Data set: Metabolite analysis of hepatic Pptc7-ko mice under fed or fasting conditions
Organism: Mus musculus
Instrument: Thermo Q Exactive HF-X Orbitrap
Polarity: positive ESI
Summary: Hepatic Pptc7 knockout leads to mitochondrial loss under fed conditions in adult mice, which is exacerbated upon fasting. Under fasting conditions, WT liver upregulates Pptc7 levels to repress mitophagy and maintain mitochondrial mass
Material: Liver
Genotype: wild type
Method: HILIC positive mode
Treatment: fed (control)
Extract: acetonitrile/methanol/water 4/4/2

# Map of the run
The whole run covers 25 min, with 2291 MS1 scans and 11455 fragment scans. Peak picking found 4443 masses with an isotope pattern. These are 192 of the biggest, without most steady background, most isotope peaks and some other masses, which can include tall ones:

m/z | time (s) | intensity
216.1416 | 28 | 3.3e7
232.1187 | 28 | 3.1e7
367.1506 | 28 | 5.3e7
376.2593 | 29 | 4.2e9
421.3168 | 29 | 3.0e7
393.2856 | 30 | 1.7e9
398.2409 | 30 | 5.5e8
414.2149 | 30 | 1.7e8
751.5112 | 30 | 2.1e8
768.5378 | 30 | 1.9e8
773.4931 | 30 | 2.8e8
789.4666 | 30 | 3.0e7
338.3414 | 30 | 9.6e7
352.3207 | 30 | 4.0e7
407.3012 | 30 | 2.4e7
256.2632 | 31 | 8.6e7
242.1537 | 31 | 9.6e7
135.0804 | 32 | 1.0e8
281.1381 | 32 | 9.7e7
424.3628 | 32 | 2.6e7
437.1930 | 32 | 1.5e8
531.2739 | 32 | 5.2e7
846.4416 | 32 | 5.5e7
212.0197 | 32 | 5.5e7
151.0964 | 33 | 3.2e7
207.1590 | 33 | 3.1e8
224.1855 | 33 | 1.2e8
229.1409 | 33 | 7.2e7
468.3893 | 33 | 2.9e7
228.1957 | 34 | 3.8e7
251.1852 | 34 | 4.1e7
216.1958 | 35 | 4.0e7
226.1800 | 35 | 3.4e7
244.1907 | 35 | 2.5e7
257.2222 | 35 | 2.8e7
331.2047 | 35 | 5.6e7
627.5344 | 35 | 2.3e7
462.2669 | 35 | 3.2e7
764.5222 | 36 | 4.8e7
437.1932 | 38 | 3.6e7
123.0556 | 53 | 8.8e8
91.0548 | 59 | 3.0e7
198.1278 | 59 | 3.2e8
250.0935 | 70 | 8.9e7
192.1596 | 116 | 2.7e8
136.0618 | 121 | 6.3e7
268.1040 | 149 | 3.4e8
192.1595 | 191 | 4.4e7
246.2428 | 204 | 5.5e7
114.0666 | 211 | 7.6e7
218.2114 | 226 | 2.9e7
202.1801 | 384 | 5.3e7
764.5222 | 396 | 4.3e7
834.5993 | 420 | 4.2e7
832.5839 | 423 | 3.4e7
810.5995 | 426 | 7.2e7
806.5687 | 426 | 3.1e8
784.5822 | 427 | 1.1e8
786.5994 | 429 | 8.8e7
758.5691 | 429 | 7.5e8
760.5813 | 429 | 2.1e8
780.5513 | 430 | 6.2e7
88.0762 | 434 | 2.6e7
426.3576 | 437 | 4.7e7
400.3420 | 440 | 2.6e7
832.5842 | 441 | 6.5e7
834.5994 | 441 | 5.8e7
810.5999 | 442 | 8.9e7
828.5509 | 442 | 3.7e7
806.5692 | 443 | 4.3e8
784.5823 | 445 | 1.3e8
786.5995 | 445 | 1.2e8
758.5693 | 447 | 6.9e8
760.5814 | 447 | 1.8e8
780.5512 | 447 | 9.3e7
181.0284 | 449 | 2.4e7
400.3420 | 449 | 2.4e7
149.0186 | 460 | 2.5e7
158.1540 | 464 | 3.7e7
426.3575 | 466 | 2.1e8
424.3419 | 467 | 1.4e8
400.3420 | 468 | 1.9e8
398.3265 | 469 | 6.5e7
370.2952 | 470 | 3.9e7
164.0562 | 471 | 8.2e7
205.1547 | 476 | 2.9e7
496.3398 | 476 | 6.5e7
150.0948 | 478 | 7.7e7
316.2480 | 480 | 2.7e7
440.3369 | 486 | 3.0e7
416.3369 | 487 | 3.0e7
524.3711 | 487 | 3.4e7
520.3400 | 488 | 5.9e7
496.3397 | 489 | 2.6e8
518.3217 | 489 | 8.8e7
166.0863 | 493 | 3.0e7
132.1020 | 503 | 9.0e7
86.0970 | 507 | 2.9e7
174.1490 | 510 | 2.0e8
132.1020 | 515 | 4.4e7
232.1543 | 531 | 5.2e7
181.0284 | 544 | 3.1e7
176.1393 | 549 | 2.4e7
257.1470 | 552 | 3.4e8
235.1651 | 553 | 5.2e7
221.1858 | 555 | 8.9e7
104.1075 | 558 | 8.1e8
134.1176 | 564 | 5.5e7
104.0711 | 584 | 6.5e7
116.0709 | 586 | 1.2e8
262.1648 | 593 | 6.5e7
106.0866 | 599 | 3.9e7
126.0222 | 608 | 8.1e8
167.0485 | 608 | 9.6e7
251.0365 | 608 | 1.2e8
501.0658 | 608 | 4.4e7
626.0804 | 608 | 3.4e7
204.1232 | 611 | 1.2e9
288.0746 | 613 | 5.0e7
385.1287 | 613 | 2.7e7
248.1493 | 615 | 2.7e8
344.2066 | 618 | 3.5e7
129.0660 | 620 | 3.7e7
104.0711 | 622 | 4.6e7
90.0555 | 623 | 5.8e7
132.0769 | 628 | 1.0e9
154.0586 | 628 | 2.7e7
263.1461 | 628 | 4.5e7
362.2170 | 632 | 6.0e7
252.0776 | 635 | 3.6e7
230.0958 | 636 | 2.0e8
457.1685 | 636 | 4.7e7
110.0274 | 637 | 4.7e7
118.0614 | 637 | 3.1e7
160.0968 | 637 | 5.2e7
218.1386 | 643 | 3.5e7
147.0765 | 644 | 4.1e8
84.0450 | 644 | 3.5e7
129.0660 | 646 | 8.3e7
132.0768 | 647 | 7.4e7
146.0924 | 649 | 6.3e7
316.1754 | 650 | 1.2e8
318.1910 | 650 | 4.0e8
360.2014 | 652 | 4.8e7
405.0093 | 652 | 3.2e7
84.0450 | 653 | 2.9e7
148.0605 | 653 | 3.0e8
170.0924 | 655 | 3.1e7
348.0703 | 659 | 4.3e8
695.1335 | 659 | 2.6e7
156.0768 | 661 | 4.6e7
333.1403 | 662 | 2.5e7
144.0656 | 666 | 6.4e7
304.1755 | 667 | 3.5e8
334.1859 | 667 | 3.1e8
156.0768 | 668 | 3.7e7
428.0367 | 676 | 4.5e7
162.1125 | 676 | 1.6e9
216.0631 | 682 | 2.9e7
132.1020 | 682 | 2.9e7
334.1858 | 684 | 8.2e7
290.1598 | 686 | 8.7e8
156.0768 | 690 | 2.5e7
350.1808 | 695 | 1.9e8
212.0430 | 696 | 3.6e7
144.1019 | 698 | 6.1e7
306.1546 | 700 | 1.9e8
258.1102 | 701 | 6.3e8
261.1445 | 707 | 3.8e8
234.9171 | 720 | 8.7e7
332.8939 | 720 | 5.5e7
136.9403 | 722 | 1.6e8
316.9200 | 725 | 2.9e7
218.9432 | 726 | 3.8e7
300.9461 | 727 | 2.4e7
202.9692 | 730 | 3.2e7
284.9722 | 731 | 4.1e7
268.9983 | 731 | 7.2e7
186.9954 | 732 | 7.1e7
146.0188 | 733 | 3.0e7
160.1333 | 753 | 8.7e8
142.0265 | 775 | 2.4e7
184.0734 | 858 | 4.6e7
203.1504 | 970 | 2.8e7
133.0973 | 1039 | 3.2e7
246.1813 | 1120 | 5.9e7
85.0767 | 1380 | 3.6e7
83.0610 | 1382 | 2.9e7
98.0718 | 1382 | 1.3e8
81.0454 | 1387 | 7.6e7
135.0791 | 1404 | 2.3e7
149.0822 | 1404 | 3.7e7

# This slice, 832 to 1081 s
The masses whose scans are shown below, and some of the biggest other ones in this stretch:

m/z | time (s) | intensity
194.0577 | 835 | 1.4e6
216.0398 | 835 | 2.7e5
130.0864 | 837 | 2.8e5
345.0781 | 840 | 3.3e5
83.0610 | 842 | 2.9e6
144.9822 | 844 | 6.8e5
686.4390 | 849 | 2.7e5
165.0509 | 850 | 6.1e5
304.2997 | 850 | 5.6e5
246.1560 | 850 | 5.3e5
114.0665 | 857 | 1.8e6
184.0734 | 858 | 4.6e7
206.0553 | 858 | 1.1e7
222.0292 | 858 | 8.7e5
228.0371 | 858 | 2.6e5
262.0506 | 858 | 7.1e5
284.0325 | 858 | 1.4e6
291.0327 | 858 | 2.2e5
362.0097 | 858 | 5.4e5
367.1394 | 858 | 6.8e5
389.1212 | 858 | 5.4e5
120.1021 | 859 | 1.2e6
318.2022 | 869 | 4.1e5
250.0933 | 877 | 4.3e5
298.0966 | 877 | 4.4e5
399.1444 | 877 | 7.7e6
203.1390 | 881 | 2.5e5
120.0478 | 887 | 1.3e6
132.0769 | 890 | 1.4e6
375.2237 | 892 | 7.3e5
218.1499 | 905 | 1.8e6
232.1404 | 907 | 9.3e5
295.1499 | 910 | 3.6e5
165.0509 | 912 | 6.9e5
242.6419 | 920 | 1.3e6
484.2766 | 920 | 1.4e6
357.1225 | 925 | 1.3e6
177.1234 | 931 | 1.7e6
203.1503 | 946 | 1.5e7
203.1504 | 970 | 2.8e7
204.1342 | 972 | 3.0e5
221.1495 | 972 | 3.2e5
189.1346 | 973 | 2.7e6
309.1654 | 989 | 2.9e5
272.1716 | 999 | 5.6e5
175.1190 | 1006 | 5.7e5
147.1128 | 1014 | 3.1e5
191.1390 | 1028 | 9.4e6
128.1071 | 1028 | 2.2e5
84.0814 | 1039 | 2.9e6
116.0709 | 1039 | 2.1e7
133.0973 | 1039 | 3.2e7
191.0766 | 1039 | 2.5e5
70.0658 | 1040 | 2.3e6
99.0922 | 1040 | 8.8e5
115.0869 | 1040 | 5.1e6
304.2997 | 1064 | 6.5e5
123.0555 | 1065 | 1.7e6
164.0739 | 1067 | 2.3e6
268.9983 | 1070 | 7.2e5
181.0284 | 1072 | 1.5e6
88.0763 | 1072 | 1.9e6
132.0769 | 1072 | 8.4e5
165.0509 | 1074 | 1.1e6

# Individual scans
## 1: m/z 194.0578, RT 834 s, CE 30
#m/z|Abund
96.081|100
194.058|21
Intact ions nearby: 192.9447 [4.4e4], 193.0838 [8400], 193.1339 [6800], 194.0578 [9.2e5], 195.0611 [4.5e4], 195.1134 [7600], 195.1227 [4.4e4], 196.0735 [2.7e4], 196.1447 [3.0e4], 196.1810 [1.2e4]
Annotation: Composition C6H13NO4P+; not identified further. A better scan would help confirm this.

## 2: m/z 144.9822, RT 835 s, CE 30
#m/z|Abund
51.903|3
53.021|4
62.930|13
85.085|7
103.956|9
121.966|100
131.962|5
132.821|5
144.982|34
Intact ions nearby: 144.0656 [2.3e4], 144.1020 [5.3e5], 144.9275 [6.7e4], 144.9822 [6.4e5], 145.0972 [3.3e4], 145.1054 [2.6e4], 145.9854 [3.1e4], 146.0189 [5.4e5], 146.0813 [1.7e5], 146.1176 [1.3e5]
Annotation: Reads as inorganic or metal-containing ion.

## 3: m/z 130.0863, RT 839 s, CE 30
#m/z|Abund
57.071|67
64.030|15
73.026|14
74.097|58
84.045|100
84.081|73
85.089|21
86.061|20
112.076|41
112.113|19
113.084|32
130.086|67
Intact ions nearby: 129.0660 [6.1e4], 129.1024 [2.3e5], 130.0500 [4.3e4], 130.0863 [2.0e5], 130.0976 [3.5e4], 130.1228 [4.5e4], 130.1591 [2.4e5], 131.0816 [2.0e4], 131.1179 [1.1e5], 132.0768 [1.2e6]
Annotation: Assigned product ions: 112.076 C6H10NO+, 86.061 C4H8NO+, 84.081 C5H10N+, 84.045 C4H6NO+, 74.097 C4H12N+, 57.071 C4H9+. Ion C6H12NO2+, likely [M+H]+ of C6H11NO2; structure open. The spectrum may be mixed.
Chance of each structure for C6H11NO2 [M+H]+: Pipecolic acid, O=C(O)C1CCCCN1 (0.20); cycloleucine, NC1(C(=O)O)CCCC1 (0.04); 2-imino-3-methylpentanoic acid, CCC(C)C(=N)C(=O)O (0.04); N-(2-methylpropyl)-2-oxoacetamide, CC(C)CNC(=O)C=O (0.03); not listed (0.69)

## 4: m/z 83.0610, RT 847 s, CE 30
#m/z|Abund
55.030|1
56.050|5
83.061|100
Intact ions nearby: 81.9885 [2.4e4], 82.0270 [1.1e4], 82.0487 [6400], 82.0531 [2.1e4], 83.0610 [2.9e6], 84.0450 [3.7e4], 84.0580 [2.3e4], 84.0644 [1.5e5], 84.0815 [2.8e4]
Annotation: Best ion formula, uncertain: C4H7N2+. Class: Azoles.
Chance of each structure for C4H6N2 [M+H]+: Fomepizole, Cc1cn[nH]c1 (0.32); 4-methylimidazole, Cc1cnc[nH]1 (0.12); 1-Methylimidazole, Cn1ccnc1 (0.04); 2-Methylimidazole, Cc1ncc[nH]1 (0.04); not listed (0.48)

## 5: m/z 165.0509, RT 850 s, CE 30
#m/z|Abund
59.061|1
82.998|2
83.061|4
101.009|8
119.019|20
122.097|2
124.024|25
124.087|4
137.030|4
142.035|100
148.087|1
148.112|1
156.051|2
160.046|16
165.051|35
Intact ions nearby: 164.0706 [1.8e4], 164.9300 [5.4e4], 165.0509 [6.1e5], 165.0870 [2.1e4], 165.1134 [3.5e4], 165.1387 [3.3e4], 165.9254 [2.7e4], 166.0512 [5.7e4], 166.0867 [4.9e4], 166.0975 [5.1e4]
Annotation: Reads as magnesium adduct ion (MgC6H9N2O2+).

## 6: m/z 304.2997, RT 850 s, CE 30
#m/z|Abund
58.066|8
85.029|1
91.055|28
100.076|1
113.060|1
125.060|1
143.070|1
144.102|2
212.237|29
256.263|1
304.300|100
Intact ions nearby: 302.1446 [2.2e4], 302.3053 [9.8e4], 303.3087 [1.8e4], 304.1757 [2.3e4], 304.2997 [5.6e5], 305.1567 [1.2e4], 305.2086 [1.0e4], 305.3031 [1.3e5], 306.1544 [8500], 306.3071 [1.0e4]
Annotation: Assigned ions: 212.237 C14H30N+, 91.055 C7H7+, 58.066 C3H8N+. [M]+ of C21H38N; a weak lead is Benzododecinium, CCCCCCCCCCCC[N+](C)(C)Cc1ccccc1 or something close to it. Class: Benzene and substituted derivatives.

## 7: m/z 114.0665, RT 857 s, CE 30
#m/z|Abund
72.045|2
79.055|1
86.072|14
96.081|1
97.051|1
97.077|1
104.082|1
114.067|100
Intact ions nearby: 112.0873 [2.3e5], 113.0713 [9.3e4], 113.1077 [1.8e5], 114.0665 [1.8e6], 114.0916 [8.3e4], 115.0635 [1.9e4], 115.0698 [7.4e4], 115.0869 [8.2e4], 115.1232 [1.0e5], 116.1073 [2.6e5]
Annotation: Fragment formulas: 86.072 C3H8N3+, 72.045 C3H6NO+. [M+H]+ of C4H7N3O; a weak lead is Creatinine, CN1CC(=O)NC1=N or something close to it. Class: Carboxylic acids and derivatives.
Chance of each structure: Creatinine, CN1CC(=O)NC1=N as [M+H]+ (0.38); Creatine, CN(CC(=O)O)C(=N)N as [M+H-H2O]+ (0.07); not listed (0.55)

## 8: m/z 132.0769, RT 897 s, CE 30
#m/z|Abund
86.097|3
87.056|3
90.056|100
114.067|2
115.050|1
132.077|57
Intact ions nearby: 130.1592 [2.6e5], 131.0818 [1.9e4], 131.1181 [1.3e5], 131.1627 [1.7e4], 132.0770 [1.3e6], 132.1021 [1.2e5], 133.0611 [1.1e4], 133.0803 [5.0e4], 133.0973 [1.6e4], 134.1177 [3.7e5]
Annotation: [M+H]+ of C4H9N3O2, probably Creatine, CN(CC(=O)O)C(=N)N. Class: Carboxylic acids and derivatives.
Chance of each structure for C4H9N3O2 [M+H]+: Creatine, CN(CC(=O)O)C(=N)N (0.88); not listed (0.12)

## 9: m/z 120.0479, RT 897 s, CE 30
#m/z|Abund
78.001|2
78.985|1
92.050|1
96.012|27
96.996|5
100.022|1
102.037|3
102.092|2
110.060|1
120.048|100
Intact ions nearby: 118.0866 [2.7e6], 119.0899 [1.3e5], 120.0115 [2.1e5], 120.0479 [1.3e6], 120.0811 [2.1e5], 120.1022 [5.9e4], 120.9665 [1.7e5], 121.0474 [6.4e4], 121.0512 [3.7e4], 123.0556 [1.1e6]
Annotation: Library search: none. No formula scored well. Losses from the precursor: H2O to 102.037.

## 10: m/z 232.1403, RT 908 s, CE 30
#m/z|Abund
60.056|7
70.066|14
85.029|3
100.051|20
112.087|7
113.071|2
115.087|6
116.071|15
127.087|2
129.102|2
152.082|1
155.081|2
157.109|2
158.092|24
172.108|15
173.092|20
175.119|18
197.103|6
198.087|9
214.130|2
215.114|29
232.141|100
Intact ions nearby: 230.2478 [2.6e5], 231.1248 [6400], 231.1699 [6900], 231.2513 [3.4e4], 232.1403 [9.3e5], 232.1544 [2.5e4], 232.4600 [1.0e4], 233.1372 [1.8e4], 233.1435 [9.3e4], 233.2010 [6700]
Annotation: [M+H]+ of C8H17N5O3; a weak lead is Gly-Arg, N=C(N)NCCCC(NC(=O)CN)C(=O)O or something close to it. Class: Carboxylic acids and derivatives.

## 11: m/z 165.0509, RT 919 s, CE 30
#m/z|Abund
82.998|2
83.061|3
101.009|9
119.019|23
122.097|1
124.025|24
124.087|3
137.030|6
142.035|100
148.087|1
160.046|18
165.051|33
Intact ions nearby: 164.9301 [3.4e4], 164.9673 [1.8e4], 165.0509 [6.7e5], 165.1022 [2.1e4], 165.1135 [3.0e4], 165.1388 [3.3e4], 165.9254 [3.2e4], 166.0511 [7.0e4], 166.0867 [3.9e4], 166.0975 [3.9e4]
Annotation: Reads as magnesium adduct ion (MgC6H9N2O2+).

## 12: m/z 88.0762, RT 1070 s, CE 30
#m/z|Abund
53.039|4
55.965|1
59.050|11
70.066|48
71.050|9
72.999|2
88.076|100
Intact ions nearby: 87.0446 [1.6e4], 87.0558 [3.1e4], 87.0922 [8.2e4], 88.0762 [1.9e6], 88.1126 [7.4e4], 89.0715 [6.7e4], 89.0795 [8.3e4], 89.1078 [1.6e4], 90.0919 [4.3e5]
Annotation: Fragments: 71.050 C4H7O+, 70.066 C4H8N+, 59.050 C3H7O+, 53.039 C4H5+. Ion C4H10NO+, likely [M+H]+ of C4H9NO; structure open.
Chance of each structure for C4H9NO [M+H]+: 3-aminobut-3-en-2-ol, C=C(N)C(C)O (0.12); 1-aminobut-3-en-1-ol, C=CCC(N)O (0.04); 2-methylazetidin-2-ol, CC1(O)CCN1 (0.04); not listed (0.80)

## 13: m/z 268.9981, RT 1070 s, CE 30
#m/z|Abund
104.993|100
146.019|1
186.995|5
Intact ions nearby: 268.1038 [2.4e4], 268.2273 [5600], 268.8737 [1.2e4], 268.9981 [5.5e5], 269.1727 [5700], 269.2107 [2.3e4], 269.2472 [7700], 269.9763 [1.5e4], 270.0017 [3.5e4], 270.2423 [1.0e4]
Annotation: Reads as salt cluster ion (C6H9O6Na4+). A better scan would help confirm this.

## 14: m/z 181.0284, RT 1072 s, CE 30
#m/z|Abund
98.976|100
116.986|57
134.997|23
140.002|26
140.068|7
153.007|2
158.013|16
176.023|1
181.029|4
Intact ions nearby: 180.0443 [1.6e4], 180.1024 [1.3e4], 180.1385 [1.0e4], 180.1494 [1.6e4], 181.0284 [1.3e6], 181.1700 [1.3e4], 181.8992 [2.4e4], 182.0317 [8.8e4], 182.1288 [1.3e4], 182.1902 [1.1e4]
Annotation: Reads as calcium adduct ion (CaC6H9N2O2+).

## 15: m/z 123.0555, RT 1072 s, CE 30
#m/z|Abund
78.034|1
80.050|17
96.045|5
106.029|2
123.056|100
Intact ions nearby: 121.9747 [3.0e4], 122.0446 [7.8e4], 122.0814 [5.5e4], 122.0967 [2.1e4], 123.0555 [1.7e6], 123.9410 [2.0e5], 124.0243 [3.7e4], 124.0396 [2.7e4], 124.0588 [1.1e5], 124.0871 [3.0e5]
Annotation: Tentatively Nicotinamide, NC(=O)c1cccnc1 (C6H6N2O, [M+H]+). Class: Pyridines and derivatives.
Chance of each structure for C6H6N2O [M+H]+: Nicotinamide, NC(=O)c1cccnc1 (0.65); not listed (0.35)

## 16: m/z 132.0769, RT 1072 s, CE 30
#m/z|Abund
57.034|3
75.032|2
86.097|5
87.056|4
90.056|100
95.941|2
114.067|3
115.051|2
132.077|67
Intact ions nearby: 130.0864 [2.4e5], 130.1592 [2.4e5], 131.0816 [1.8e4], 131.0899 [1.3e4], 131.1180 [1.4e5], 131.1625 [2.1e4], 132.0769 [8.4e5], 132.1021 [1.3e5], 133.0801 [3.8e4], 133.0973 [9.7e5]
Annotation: [M+H]+ of C4H9N3O2, probably Creatine, CN(CC(=O)O)C(=N)N. Class: Carboxylic acids and derivatives.
Chance of each structure for C4H9N3O2 [M+H]+: Creatine, CN(CC(=O)O)C(=N)N (0.88); not listed (0.12)

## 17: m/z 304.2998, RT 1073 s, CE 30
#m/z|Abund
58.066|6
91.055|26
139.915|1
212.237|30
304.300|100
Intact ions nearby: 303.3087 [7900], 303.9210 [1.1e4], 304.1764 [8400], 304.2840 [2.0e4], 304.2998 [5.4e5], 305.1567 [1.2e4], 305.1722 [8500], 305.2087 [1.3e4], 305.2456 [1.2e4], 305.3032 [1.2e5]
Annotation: [M]+ of C21H38N; a weak lead is Benzododecinium, CCCCCCCCCCCC[N+](C)(C)Cc1ccccc1 or something close to it. Class: Benzene and substituted derivatives.

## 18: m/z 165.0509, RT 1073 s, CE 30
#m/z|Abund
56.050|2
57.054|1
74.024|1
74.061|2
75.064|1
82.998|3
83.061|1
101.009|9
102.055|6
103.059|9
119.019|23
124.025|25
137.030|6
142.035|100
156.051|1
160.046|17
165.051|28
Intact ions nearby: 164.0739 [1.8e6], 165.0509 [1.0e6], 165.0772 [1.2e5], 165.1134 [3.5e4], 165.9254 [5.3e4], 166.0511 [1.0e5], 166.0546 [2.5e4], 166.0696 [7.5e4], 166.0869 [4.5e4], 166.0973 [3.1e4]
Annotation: Reads as magnesium adduct ion (MgC6H9N2O2+).

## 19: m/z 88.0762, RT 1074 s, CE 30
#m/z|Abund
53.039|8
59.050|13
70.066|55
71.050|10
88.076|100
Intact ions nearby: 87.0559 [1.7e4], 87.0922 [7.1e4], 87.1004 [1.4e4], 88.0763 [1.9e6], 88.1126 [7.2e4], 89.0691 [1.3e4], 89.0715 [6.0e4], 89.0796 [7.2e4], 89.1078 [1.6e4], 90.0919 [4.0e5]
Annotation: Ion C4H10NO+, likely [M+H]+ of C4H9NO; structure open.
Chance of each structure for C4H9NO [M+H]+: 3-aminobut-3-en-2-ol, C=C(N)C(C)O (0.12); 1-aminobut-3-en-1-ol, C=CCC(N)O (0.04); 2-methylazetidin-2-ol, CC1(O)CCN1 (0.04); not listed (0.80)

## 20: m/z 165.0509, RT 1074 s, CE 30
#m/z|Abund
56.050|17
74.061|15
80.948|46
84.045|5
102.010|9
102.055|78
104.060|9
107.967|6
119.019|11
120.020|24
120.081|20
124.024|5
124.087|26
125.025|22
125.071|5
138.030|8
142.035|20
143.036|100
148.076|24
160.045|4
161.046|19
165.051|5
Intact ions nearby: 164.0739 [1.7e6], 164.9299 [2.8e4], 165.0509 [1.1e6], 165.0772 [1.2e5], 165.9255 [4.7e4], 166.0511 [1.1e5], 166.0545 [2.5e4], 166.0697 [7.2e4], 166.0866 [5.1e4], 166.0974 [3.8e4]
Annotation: Reads as magnesium adduct ion (MgC6H9N2O2+). A better scan would help confirm this.

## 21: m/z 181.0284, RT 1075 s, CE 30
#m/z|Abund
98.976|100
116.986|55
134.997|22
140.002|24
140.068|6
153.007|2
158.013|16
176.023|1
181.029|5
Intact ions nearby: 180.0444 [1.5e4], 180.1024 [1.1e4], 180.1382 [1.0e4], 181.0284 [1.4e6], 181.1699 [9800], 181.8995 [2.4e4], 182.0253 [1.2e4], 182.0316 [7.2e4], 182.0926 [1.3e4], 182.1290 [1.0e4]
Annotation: Reads as calcium adduct ion (CaC6H9N2O2+).

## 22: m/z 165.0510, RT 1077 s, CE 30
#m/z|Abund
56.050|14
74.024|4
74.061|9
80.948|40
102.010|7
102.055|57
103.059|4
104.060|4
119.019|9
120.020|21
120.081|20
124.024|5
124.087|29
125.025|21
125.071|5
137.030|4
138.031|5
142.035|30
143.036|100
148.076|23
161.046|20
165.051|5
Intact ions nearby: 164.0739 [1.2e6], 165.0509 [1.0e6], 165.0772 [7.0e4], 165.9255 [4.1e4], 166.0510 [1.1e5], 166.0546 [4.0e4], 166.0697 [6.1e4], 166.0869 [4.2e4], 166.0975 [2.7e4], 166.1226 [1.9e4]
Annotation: Reads as magnesium adduct ion (MgC6H9N2O2+). A better scan would help confirm this.

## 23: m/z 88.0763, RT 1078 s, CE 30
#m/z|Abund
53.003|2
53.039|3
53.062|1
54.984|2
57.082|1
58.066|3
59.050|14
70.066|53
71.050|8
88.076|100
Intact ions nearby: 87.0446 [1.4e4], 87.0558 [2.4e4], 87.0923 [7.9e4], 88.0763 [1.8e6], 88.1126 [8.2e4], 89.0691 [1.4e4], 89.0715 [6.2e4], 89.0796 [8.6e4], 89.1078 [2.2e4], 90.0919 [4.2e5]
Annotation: Ion C4H10NO+, likely [M+H]+ of C4H9NO; structure open.
Chance of each structure for C4H9NO [M+H]+: 3-aminobut-3-en-2-ol, C=C(N)C(C)O (0.12); 1-aminobut-3-en-1-ol, C=CCC(N)O (0.04); 2-methylazetidin-2-ol, CC1(O)CCN1 (0.04); not listed (0.80)

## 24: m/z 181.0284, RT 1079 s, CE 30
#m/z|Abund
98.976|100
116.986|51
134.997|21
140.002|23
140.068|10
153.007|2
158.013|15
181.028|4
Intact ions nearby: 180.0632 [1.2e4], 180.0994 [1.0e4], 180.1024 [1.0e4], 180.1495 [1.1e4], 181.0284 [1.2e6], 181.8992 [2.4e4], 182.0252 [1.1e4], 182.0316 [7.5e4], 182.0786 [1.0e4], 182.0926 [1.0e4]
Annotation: Reads as calcium adduct ion (CaC6H9N2O2+).

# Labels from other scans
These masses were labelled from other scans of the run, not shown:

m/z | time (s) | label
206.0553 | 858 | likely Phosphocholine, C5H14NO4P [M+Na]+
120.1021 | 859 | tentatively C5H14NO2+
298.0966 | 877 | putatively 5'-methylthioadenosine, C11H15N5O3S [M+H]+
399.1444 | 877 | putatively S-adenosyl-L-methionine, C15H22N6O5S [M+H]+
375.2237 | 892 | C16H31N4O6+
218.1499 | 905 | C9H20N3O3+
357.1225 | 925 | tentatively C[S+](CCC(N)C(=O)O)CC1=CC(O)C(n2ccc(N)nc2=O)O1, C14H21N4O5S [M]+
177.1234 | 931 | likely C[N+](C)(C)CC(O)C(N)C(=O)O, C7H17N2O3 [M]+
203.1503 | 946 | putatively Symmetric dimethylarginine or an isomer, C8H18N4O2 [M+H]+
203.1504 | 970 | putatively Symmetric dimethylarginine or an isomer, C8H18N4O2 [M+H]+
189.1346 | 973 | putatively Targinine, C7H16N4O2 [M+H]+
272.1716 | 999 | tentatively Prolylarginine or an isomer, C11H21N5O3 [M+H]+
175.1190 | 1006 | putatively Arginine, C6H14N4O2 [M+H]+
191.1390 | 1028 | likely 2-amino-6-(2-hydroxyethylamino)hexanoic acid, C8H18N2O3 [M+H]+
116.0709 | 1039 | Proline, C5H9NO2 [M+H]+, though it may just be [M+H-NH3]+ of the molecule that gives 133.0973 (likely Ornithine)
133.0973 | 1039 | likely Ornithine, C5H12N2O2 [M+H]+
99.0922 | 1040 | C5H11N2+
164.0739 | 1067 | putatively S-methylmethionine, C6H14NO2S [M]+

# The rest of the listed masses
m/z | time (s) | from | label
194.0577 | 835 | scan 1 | probably C6H13NO4P+
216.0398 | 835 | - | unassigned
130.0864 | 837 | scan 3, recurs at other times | probably C6H11NO2 [M+H]+ (the spectrum may be mixed) (perhaps background, or a peak's tail)
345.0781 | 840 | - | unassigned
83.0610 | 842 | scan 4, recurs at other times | tentatively C4H7N2+ (perhaps background, or a peak's tail)
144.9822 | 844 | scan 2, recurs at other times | probably an inorganic or metal-containing ion (perhaps background, or a peak's tail)
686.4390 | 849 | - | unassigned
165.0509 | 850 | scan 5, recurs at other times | probably a magnesium adduct ion (perhaps background, or a peak's tail)
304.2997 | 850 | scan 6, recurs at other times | tentatively Benzododecinium or an isomer, C21H38N [M]+, usually a lab contaminant (perhaps background, or a peak's tail)
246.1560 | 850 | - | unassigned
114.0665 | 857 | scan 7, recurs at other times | tentatively Creatinine or an isomer, C4H7N3O [M+H]+ (perhaps background, or a peak's tail)
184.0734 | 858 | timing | probably [M+H]+ of the molecule that gives 206.0553 (likely Phosphocholine)
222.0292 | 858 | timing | probably [M+K]+ of the molecule that gives 206.0553 (likely Phosphocholine)
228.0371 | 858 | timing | probably [M+2Na-H]+ of the molecule that gives 206.0553 (likely Phosphocholine)
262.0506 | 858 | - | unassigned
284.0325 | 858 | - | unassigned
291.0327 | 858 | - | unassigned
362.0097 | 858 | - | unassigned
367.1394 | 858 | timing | probably [2M+H]+ of the molecule that gives 206.0553 (likely Phosphocholine)
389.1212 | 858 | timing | probably [2M+Na]+ of the molecule that gives 206.0553 (likely Phosphocholine)
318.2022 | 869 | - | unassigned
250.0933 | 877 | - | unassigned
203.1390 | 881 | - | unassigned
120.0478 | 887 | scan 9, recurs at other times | unassigned (perhaps background, or a peak's tail)
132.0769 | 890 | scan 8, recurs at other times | likely Creatine, C4H9N3O2 [M+H]+ (perhaps background, or a peak's tail)
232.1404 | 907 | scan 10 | tentatively Gly-Arg or an isomer, C8H17N5O3 [M+H]+
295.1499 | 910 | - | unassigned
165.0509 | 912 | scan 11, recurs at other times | probably a magnesium adduct ion (perhaps background, or a peak's tail)
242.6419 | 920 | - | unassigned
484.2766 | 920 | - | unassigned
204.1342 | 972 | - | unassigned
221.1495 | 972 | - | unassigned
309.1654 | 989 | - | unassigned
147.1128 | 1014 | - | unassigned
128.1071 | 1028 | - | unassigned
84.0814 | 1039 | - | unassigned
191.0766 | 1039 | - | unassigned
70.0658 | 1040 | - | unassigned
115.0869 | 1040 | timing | probably [M+H-H2O]+ of the molecule that gives 133.0973 (likely Ornithine)
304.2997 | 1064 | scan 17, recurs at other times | tentatively Benzododecinium or an isomer, C21H38N [M]+, usually a lab contaminant (perhaps background, or a peak's tail)
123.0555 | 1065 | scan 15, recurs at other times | tentatively Nicotinamide, C6H6N2O [M+H]+ (perhaps background, or a peak's tail)
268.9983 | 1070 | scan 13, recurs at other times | probably a salt cluster ion (perhaps background, or a peak's tail)
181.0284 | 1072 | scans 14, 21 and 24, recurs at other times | probably a calcium adduct ion (perhaps background, or a peak's tail)
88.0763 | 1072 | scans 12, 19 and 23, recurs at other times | probably C4H9NO [M+H]+ (perhaps background, or a peak's tail)
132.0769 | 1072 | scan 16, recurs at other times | likely Creatine, C4H9N3O2 [M+H]+ (perhaps background, or a peak's tail)
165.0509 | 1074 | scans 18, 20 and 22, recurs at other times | probably a magnesium adduct ion (perhaps background, or a peak's tail)

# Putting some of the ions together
- At 858 s, 6 masses probably come from one molecule, likely Phosphocholine (C5H14NO4P): 206.0553 [M+Na]+, 184.0734 [M+H]+, 222.0292 [M+K]+, 228.0371 [M+2Na-H]+, 367.1394 [2M+H]+ and 389.1212 [2M+Na]+.
- At 1039 s, 2 masses probably come from one molecule, likely Ornithine (C5H12N2O2): 133.0973 [M+H]+ and 115.0869 [M+H-H2O]+.